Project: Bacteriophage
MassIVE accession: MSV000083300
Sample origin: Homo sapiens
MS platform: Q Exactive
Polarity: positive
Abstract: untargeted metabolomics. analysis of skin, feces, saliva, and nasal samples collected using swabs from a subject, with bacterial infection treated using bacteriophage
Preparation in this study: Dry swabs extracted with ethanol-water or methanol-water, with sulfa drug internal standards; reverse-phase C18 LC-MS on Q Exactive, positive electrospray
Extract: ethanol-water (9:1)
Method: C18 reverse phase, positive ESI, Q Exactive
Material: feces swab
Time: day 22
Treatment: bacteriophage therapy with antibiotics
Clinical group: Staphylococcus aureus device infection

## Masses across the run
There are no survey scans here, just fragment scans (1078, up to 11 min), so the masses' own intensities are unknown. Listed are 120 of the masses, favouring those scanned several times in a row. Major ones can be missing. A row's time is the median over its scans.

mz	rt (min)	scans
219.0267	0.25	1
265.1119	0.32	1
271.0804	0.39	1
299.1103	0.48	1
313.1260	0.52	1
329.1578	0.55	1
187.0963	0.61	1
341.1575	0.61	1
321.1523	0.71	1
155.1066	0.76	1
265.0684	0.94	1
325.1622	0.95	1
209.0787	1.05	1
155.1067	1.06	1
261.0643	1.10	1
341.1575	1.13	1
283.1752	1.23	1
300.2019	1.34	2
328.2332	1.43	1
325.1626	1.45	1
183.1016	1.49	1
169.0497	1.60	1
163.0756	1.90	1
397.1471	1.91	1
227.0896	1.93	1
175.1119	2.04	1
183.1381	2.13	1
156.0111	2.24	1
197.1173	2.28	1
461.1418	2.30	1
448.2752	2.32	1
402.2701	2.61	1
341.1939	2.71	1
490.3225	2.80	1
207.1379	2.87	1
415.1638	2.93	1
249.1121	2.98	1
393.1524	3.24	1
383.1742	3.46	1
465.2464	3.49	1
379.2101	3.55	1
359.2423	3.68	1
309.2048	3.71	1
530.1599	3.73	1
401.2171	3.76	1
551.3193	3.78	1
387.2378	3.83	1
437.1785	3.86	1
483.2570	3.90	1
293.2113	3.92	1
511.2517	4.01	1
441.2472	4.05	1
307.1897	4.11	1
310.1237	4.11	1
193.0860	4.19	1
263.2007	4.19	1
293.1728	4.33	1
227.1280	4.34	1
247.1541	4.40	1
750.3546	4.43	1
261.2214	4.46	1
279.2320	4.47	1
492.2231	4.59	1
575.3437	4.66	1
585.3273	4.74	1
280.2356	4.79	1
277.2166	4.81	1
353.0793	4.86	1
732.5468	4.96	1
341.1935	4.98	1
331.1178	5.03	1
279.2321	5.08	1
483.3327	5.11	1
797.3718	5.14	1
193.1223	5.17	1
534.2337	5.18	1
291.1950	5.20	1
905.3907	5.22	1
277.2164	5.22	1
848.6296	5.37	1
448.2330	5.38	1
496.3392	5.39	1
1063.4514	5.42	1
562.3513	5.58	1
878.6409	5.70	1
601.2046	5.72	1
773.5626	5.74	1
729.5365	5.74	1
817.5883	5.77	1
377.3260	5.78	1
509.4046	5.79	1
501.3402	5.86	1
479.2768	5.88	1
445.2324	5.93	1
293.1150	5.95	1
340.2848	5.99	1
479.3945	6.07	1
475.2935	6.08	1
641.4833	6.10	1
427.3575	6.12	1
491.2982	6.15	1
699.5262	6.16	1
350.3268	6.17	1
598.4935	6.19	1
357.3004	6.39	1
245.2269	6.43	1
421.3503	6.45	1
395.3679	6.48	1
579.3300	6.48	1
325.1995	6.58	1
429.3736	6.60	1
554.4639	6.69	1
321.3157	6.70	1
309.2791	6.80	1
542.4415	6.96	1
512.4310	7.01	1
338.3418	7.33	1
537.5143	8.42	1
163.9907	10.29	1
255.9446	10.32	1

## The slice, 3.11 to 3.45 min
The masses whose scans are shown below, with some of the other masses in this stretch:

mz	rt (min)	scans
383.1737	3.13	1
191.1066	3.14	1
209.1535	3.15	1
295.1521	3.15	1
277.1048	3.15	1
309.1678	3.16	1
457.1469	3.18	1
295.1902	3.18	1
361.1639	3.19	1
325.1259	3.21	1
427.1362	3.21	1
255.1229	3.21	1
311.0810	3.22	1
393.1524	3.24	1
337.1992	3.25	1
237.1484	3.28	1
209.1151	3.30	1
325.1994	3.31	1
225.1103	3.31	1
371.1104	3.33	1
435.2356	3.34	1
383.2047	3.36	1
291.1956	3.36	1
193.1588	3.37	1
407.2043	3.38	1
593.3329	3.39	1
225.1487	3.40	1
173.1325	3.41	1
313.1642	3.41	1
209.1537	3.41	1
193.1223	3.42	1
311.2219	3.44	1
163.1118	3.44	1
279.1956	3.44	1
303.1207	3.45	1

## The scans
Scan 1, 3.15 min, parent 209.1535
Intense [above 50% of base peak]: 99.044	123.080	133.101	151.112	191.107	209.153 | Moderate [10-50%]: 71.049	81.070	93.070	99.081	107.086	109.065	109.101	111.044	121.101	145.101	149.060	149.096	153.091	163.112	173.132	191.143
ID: Likely formula C13H20O2 ([M+H]+, ion C13H21O2+).
Assigned peaks: m/z 209.153 C13H21O2+ precursor | m/z 191.143 C13H19O+ (loss of H2O) | m/z 173.132 C13H17+ (loss of 2 H2O) | m/z 163.112 C11H15O+ (loss of C2H6O) | m/z 153.091 C9H13O2+ (loss of C4H8) | m/z 151.112 C10H15O+ (loss of C3H6O) | m/z 149.096 C10H13O+ (loss of C3H8O) | m/z 145.101 C11H13+ | m/z 133.101 C10H13+ (loss of C3H8O2) | m/z 123.080 C8H11O+ (loss of C5H10O) | m/z 121.101 C9H13+ (loss of C4H8O2) | m/z 111.044 C6H7O2+ (loss of C7H14) | m/z 109.101 C8H13+ | m/z 109.065 C7H9O+ | m/z 107.086 C8H11+ | m/z 99.081 C6H11O+ | m/z 99.044 C5H7O2+ | m/z 93.070 C7H9+ | m/z 81.070 C6H9+ | m/z 71.049 C4H7O+
Ranked candidates for C13H20O2 [M+H]+: CC(=O)C=CC12OC1(C)CCCC2(C)C, p=15% | 3,5,5-trimethyl-4-(3-oxobutyl)cyclohex-2-en-1-one, CC(=O)CCC1C(C)=CC(=O)CC1(C)C, p=9% | none of these, p=76%

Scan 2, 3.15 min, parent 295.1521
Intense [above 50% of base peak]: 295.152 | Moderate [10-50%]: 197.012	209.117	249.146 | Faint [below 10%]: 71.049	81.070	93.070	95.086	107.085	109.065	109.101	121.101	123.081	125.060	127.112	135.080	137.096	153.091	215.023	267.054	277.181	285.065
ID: Best ion formula, uncertain: C14H24NaO5+. The call may need more than this one scan.
Assigned peaks: m/z 295.152 C14H24NaO5+ precursor | m/z 249.146 C13H22NaO3+ (loss of CH2O2) | m/z 209.117 C12H17O3+ | m/z 153.091 C9H13O2+ | m/z 137.096 C9H13O+ | m/z 135.080 C9H11O+ | m/z 127.112 C8H15O+ | m/z 125.060 C7H9O2+ | m/z 123.081 C8H11O+ | m/z 121.101 C9H13+ | m/z 109.101 C8H13+ | m/z 109.065 C7H9O+ | m/z 107.085 C8H11+ | m/z 95.086 C7H11+ | m/z 93.070 C7H9+ | m/z 81.070 C6H9+ | m/z 71.049 C4H7O+

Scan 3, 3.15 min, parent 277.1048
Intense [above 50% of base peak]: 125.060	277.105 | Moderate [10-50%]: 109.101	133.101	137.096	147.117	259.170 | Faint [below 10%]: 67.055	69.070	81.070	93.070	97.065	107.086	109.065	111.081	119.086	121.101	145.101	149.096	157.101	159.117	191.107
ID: Likely formula C13H18O5 ([M+Na]+, ion C13H18NaO5+).
Assigned peaks: m/z 277.105 C13H18NaO5+ precursor | m/z 191.107 C12H15O2+ (loss of CH3NaO3) | m/z 159.117 C12H15+ | m/z 157.101 C12H13+ | m/z 149.096 C10H13O+ | m/z 147.117 C11H15+ | m/z 145.101 C11H13+ | m/z 137.096 C9H13O+ | m/z 133.101 C10H13+ | m/z 125.060 C7H9O2+ | m/z 121.101 C9H13+ | m/z 119.086 C9H11+ | m/z 111.081 C7H11O+ | m/z 109.101 C8H13+ | m/z 109.065 C7H9O+ | m/z 107.086 C8H11+ | m/z 97.065 C6H9O+ | m/z 93.070 C7H9+ | m/z 81.070 C6H9+ | m/z 69.070 C5H9+ | m/z 67.055 C5H7+

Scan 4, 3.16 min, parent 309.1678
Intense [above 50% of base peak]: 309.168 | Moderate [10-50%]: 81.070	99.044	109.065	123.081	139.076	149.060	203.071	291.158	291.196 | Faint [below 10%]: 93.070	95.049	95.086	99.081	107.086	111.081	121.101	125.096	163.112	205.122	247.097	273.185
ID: Mass differences fit H2O to 291.158. Fragments with one fitting formula: 139.076 C8H11O2+, 125.096 C8H13O+, 123.081 C8H11O+, 121.101 C9H13+, 111.081 C7H11O+, 109.065 C7H9O+, 107.086 C8H11+, 99.081 C6H11O+, 99.044 C5H7O2+, 95.086 C7H11+, 95.049 C6H7O+, 93.070 C7H9+, 81.070 C6H9+.

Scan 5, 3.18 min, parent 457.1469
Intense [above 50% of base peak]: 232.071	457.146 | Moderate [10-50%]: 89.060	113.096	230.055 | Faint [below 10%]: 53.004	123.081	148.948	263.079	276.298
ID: Likely formula C22H26O9 ([M+Na]+, ion C22H26NaO9+).
Assigned peaks: m/z 457.146 C22H26NaO9+ precursor | m/z 232.071 C11H13NaO4+• | m/z 230.055 C11H11NaO4+• | m/z 123.081 C8H11O+ | m/z 113.096 C7H13O+ | m/z 89.060 C4H9O2+
Ranked candidates for C22H26O9 [M+Na]+: COc1cc(C(=O)C(CO)Oc2c(OC)cc(C=CCO)cc2OC)cc(OC)c1O (in silico), p=12% | COc1cc(C(O)C(CO)Oc2c(OC)cc(C=CCO)cc2OC)cc2c1OCO2 (in silico), p=5% | none of these, p=83%

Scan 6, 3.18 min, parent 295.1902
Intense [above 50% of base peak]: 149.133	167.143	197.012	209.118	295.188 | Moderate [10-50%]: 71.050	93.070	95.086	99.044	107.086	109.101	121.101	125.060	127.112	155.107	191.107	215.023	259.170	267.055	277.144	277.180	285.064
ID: Composition C17H27O4+; not identified further.
Assigned peaks: m/z 295.188 C17H27O4+ precursor | m/z 277.180 C17H25O3+ (loss of H2O) | m/z 259.170 C17H23O2+ (loss of 2 H2O) | m/z 209.118 C12H17O3+ (loss of C5H10O) | m/z 191.107 C12H15O2+ | m/z 167.143 C11H19O+ | m/z 155.107 C9H15O2+ | m/z 149.133 C11H17+ | m/z 127.112 C8H15O+ | m/z 125.060 C7H9O2+ | m/z 121.101 C9H13+ | m/z 109.101 C8H13+ | m/z 107.086 C8H11+ | m/z 99.044 C5H7O2+ | m/z 95.086 C7H11+ | m/z 93.070 C7H9+ | m/z 71.050 C4H7O+

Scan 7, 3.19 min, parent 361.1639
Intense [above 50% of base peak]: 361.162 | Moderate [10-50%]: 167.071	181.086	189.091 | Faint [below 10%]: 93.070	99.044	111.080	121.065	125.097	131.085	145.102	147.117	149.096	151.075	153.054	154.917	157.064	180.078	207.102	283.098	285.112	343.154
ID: The ion at 181.086 would be the monomer if this is a proton-bound dimer. Candidate ion formulas, none certain: C20H25O6+ 0.75. If C20H25O6+: fragment formulas: 343.154 C20H23O5+, 285.112 C17H17O4+, 207.102 C12H15O3+, 189.091 C12H13O2+, 181.086 C10H13O3+, 167.071 C9H11O3+, 157.064 C11H9O+, 153.054 C8H9O3+, 151.075 C9H11O2+, 149.096 C10H13O+, 147.117 C11H15+, 145.102 C11H13+, 131.085 C10H11+, 125.097 C8H13O+, 121.065 C8H9O+, 111.080 C7H11O+, 99.044 C5H7O2+, 93.070 C7H9+. Mass differences fit H2O to 343.154.

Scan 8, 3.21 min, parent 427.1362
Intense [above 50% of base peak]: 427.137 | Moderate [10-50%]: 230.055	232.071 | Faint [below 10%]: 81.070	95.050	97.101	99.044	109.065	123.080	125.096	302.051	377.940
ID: Best ion formula, uncertain: C21H24NaO8+. This scan alone may not settle the call.
Assigned peaks: m/z 427.137 C21H24NaO8+ precursor | m/z 232.071 C11H13NaO4+• | m/z 230.055 C11H11NaO4+• | m/z 125.096 C8H13O+ | m/z 123.080 C8H11O+ | m/z 109.065 C7H9O+ | m/z 99.044 C5H7O2+ | m/z 97.101 C7H13+ | m/z 95.050 C6H7O+ | m/z 81.070 C6H9+
Ranked candidates for C21H24O8 [M+Na]+: armaosigenin, COc1cc(C(O)C(CO)Oc2c(OC)cc(C=CC=O)cc2OC)ccc1O, p=12% | none of these, p=88%

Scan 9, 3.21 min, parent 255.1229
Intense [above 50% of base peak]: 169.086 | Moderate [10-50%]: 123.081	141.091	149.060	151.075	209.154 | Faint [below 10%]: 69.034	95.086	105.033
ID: Appears at about the same time as scan 3, and the two masses fit one molecule, C13H18O5, as [M+Na]+ there and [M+H]+ here. So this ion is probably C13H19O5+.
Assigned peaks: m/z 169.086 C9H13O3+ (loss of C4H6O2) | m/z 151.075 C9H11O2+ | m/z 149.060 C9H9O2+ | m/z 141.091 C8H13O2+ | m/z 123.081 C8H11O+ | m/z 105.033 C7H5O+ | m/z 95.086 C7H11+ | m/z 69.034 C4H5O+

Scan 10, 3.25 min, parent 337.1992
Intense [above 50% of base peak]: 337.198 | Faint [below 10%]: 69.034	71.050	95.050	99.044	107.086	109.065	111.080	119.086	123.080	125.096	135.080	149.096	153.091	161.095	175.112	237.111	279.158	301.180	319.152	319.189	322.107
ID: Candidate ion formulas, none certain: C17H30NaO5+ 0.15. Mass differences fit H2O to 319.189. Fragments with one fitting formula: 153.091 C9H13O2+, 135.080 C9H11O+, 125.096 C8H13O+, 123.080 C8H11O+, 119.086 C9H11+, 111.080 C7H11O+, 109.065 C7H9O+, 107.086 C8H11+, 99.044 C5H7O2+, 95.050 C6H7O+, 71.050 C4H7O+, 69.034 C4H5O+.

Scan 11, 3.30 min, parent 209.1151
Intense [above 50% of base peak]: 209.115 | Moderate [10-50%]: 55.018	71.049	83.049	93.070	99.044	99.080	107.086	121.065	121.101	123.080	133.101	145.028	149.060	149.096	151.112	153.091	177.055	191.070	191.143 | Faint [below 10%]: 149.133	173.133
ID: Best ion formula, uncertain: C10H18NaO3+. The call may need more than this one scan.
Assigned peaks: m/z 209.115 C10H18NaO3+ precursor | m/z 153.091 C9H13O2+ | m/z 151.112 C10H15O+ | m/z 149.096 C10H13O+ | m/z 133.101 C10H13+ | m/z 123.080 C8H11O+ | m/z 121.101 C9H13+ | m/z 121.065 C8H9O+ | m/z 107.086 C8H11+ | m/z 99.080 C6H11O+ | m/z 99.044 C5H7O2+ | m/z 93.070 C7H9+ | m/z 83.049 C5H7O+ | m/z 71.049 C4H7O+ | m/z 55.018 C3H3O+

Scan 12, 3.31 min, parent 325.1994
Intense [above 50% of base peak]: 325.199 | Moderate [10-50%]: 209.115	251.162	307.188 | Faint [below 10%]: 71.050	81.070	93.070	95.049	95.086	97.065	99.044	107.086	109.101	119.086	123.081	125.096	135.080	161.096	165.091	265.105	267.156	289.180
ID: Candidate ion formulas, none certain: C16H30NaO5+ 0.25. Fragments with one fitting formula: 165.091 C10H13O2+, 135.080 C9H11O+, 125.096 C8H13O+, 123.081 C8H11O+, 119.086 C9H11+, 109.101 C8H13+, 107.086 C8H11+, 99.044 C5H7O2+, 97.065 C6H9O+, 95.086 C7H11+, 95.049 C6H7O+, 93.070 C7H9+, 81.070 C6H9+, 71.050 C4H7O+.

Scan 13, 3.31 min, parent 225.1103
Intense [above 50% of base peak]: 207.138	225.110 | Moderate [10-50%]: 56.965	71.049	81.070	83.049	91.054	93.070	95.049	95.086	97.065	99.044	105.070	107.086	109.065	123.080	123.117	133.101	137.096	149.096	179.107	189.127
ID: Best ion formula, uncertain: C10H18NaO4+. This scan alone may not settle the call.
Assigned peaks: m/z 225.110 C10H18NaO4+ precursor | m/z 149.096 C10H13O+ | m/z 137.096 C9H13O+ | m/z 133.101 C10H13+ | m/z 123.117 C9H15+ | m/z 123.080 C8H11O+ | m/z 109.065 C7H9O+ | m/z 107.086 C8H11+ | m/z 105.070 C8H9+ | m/z 99.044 C5H7O2+ | m/z 97.065 C6H9O+ | m/z 95.086 C7H11+ | m/z 95.049 C6H7O+ | m/z 93.070 C7H9+ | m/z 91.054 C7H7+ | m/z 83.049 C5H7O+ | m/z 81.070 C6H9+ | m/z 71.049 C4H7O+

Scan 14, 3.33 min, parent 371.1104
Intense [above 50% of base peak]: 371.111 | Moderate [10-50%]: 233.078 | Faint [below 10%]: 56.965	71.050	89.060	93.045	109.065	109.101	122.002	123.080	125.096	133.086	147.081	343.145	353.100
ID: Best ion formula, uncertain: C18H20NaO7+.
Assigned peaks: m/z 371.111 C18H20NaO7+ precursor | m/z 353.100 C18H18NaO6+ (loss of H2O) | m/z 233.078 C11H14NaO4+ | m/z 147.081 C10H11O+ | m/z 133.086 C6H13O3+ | m/z 125.096 C8H13O+ | m/z 123.080 C8H11O+ | m/z 109.101 C8H13+ | m/z 109.065 C7H9O+ | m/z 89.060 C4H9O2+ | m/z 71.050 C4H7O+

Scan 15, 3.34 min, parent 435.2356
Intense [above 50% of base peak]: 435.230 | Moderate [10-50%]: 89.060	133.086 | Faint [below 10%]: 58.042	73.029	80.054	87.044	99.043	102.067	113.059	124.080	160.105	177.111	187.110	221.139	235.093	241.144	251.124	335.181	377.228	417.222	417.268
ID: Fragments with one fitting formula: 133.086 C6H13O3+, 89.060 C4H9O2+, 87.044 C4H7O2+, 73.029 C3H5O2+.

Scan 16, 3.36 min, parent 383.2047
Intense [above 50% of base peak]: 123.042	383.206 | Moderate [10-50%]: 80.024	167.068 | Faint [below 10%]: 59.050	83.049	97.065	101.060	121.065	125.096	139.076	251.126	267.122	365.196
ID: Best ion formula, uncertain: C18H32NaO7+. Another ion of the same compound would help confirm this.
Assigned peaks: m/z 383.206 C18H32NaO7+ precursor | m/z 251.126 C12H20NaO4+ | m/z 167.068 C7H12NaO3+ | m/z 139.076 C8H11O2+ | m/z 125.096 C8H13O+ | m/z 123.042 C5H8NaO2+ | m/z 121.065 C8H9O+ | m/z 101.060 C5H9O2+ | m/z 97.065 C6H9O+ | m/z 83.049 C5H7O+ | m/z 59.050 C3H7O+

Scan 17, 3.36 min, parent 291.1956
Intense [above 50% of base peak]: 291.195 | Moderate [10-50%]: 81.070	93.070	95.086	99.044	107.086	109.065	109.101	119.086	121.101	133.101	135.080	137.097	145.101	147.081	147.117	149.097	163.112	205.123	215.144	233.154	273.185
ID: Likely formula C18H26O3 ([M+H]+, ion C18H27O3+).
Assigned peaks: m/z 291.195 C18H27O3+ precursor | m/z 273.185 C18H25O2+ (loss of H2O) | m/z 233.154 C15H21O2+ (loss of C3H6O) | m/z 215.144 C15H19O+ (loss of C3H8O2) | m/z 205.123 C13H17O2+ (loss of C5H10O) | m/z 163.112 C11H15O+ | m/z 149.097 C10H13O+ | m/z 147.117 C11H15+ | m/z 147.081 C10H11O+ | m/z 145.101 C11H13+ | m/z 137.097 C9H13O+ | m/z 135.080 C9H11O+ | m/z 133.101 C10H13+ | m/z 121.101 C9H13+ | m/z 119.086 C9H11+ | m/z 109.101 C8H13+ | m/z 109.065 C7H9O+ | m/z 107.086 C8H11+ | m/z 99.044 C5H7O2+ | m/z 95.086 C7H11+ | m/z 93.070 C7H9+ | m/z 81.070 C6H9+

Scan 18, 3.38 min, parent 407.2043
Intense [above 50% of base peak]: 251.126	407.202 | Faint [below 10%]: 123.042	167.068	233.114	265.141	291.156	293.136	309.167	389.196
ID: No confident match or formula.

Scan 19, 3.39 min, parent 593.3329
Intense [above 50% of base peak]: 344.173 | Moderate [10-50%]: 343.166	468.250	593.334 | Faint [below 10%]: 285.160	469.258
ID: Likely formula C33H44N4O6 ([M+H]+, ion C33H45N4O6+). Class: Tetrapyrroles and derivatives.
Assigned peaks: m/z 593.334 C33H45N4O6+ precursor | m/z 468.250 C26H34N3O5+ | m/z 344.173 C19H24N2O4+• | m/z 343.166 C19H23N2O4+ | m/z 285.160 C17H21N2O2+
Ranked candidates for C33H44N4O6 [M+H]+: CCC1=C(C)C(Cc2[nH]c(C=C3N=C(CC4NC(=O)C(C)C4CC)C(C)=C3CCC(=O)O)c(CCC(=O)O)c2C)NC1=O (in silico), p=16% | none of these, p=84%

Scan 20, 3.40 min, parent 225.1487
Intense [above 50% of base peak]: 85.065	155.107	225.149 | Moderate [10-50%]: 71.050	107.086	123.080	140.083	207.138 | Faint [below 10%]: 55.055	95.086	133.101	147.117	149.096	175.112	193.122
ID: Composition C13H21O3+; not identified further.
Assigned peaks: m/z 225.149 C13H21O3+ precursor | m/z 207.138 C13H19O2+ (loss of H2O) | m/z 193.122 C12H17O2+ (loss of CH4O) | m/z 175.112 C12H15O+ | m/z 155.107 C9H15O2+ (loss of C4H6O) | m/z 149.096 C10H13O+ (loss of C3H8O2) | m/z 147.117 C11H15+ (loss of C2H6O3) | m/z 133.101 C10H13+ (loss of C3H8O3) | m/z 123.080 C8H11O+ | m/z 107.086 C8H11+ | m/z 95.086 C7H11+ | m/z 85.065 C5H9O+ | m/z 71.050 C4H7O+ | m/z 55.055 C4H7+

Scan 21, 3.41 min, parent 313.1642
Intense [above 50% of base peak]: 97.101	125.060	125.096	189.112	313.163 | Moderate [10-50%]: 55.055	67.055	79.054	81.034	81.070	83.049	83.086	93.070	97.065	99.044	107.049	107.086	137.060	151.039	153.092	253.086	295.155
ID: Candidate ion formulas, none certain: C16H25O6+ 0.86. If C16H25O6+: assigned product ions: 295.155 C16H23O5+, 189.112 C9H17O4+, 153.092 C9H13O2+, 151.039 C8H7O3+, 137.060 C8H9O2+, 125.096 C8H13O+, 125.060 C7H9O2+, 107.086 C8H11+, 107.049 C7H7O+, 99.044 C5H7O2+, 97.101 C7H13+, 97.065 C6H9O+, 93.070 C7H9+, 83.086 C6H11+, 83.049 C5H7O+, 81.070 C6H9+, 81.034 C5H5O+, 79.054 C6H7+, 67.055 C5H7+, 55.055 C4H7+.

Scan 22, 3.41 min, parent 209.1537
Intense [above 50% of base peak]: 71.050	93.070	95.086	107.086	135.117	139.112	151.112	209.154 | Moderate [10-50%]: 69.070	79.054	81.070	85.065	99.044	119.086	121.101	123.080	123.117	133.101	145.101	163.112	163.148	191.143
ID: Composition C13H21O2+; not identified further.
Assigned peaks: m/z 209.154 C13H21O2+ precursor | m/z 191.143 C13H19O+ (loss of H2O) | m/z 163.148 C12H19+ (loss of CH2O2) | m/z 163.112 C11H15O+ (loss of C2H6O) | m/z 151.112 C10H15O+ (loss of C3H6O) | m/z 145.101 C11H13+ | m/z 139.112 C9H15O+ (loss of C4H6O) | m/z 135.117 C10H15+ (loss of C3H6O2) | m/z 133.101 C10H13+ (loss of C3H8O2) | m/z 123.117 C9H15+ (loss of C4H6O2) | m/z 123.080 C8H11O+ (loss of C5H10O) | m/z 121.101 C9H13+ (loss of C4H8O2) | m/z 119.086 C9H11+ (loss of C4H10O2) | m/z 107.086 C8H11+ | m/z 99.044 C5H7O2+ | m/z 95.086 C7H11+ | m/z 93.070 C7H9+ | m/z 85.065 C5H9O+ | m/z 81.070 C6H9+ | m/z 79.054 C6H7+ | m/z 71.050 C4H7O+ | m/z 69.070 C5H9+

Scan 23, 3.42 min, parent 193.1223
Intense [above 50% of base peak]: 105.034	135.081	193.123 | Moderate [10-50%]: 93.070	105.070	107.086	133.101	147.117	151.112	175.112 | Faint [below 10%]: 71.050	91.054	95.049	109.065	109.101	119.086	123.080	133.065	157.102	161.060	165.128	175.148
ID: Composition C12H17O2+; not identified further.
Assigned peaks: m/z 193.123 C12H17O2+ precursor | m/z 175.112 C12H15O+ (loss of H2O) | m/z 165.128 C11H17O+ (loss of CO) | m/z 157.102 C12H13+ (loss of 2 H2O) | m/z 151.112 C10H15O+ (loss of C2H2O) | m/z 147.117 C11H15+ (loss of CH2O2) | m/z 135.081 C9H11O+ (loss of C3H6O) | m/z 133.101 C10H13+ (loss of C2H4O2) | m/z 133.065 C9H9O+ (loss of C3H8O) | m/z 123.080 C8H11O+ (loss of C4H6O) | m/z 119.086 C9H11+ (loss of C3H6O2) | m/z 109.101 C8H13+ (loss of C4H4O2) | m/z 109.065 C7H9O+ (loss of C5H8O) | m/z 107.086 C8H11+ (loss of C4H6O2) | m/z 105.070 C8H9+ (loss of C4H8O2) | m/z 105.034 C7H5O+ (loss of C5H12O) | m/z 95.049 C6H7O+ (loss of C6H10O) | m/z 93.070 C7H9+ | m/z 91.054 C7H7+ | m/z 71.050 C4H7O+

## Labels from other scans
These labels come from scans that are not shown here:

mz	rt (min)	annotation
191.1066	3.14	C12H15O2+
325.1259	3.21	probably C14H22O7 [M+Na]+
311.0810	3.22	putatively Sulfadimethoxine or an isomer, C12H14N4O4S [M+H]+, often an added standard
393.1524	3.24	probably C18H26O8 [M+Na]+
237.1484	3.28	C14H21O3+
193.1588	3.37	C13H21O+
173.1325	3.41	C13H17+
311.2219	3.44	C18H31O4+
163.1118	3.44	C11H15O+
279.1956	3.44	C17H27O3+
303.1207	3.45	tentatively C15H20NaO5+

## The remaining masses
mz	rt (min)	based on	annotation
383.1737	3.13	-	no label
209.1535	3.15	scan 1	probably C13H20O2 [M+H]+
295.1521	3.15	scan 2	tentatively C14H24NaO5+
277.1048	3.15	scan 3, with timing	probably [M+Na]+ of the molecule that gives 255.1229 (C13H18O5)
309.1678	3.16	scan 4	no label
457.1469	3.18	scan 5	probably C22H26O9 [M+Na]+
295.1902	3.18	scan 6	C17H27O4+
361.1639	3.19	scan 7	no label
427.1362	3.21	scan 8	tentatively C21H24NaO8+
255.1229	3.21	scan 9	probably C13H18O5 [M+H]+
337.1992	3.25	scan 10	no label
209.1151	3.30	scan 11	tentatively C10H18NaO3+
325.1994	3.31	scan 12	no label
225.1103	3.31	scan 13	tentatively C10H18NaO4+
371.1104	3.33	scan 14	tentatively C18H20NaO7+
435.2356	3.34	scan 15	no label
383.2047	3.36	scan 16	tentatively C18H32NaO7+
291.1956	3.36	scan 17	probably C18H26O3 [M+H]+
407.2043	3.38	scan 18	no label
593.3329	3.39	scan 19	probably C33H44N4O6 [M+H]+
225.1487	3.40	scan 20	C13H21O3+
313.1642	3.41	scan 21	no label
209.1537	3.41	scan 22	C13H21O2+
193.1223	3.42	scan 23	C12H17O2+

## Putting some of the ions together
- At 3.21 min, 2 masses probably come from one molecule, C13H18O5: 255.1229 [M+H]+ and 277.1048 [M+Na]+.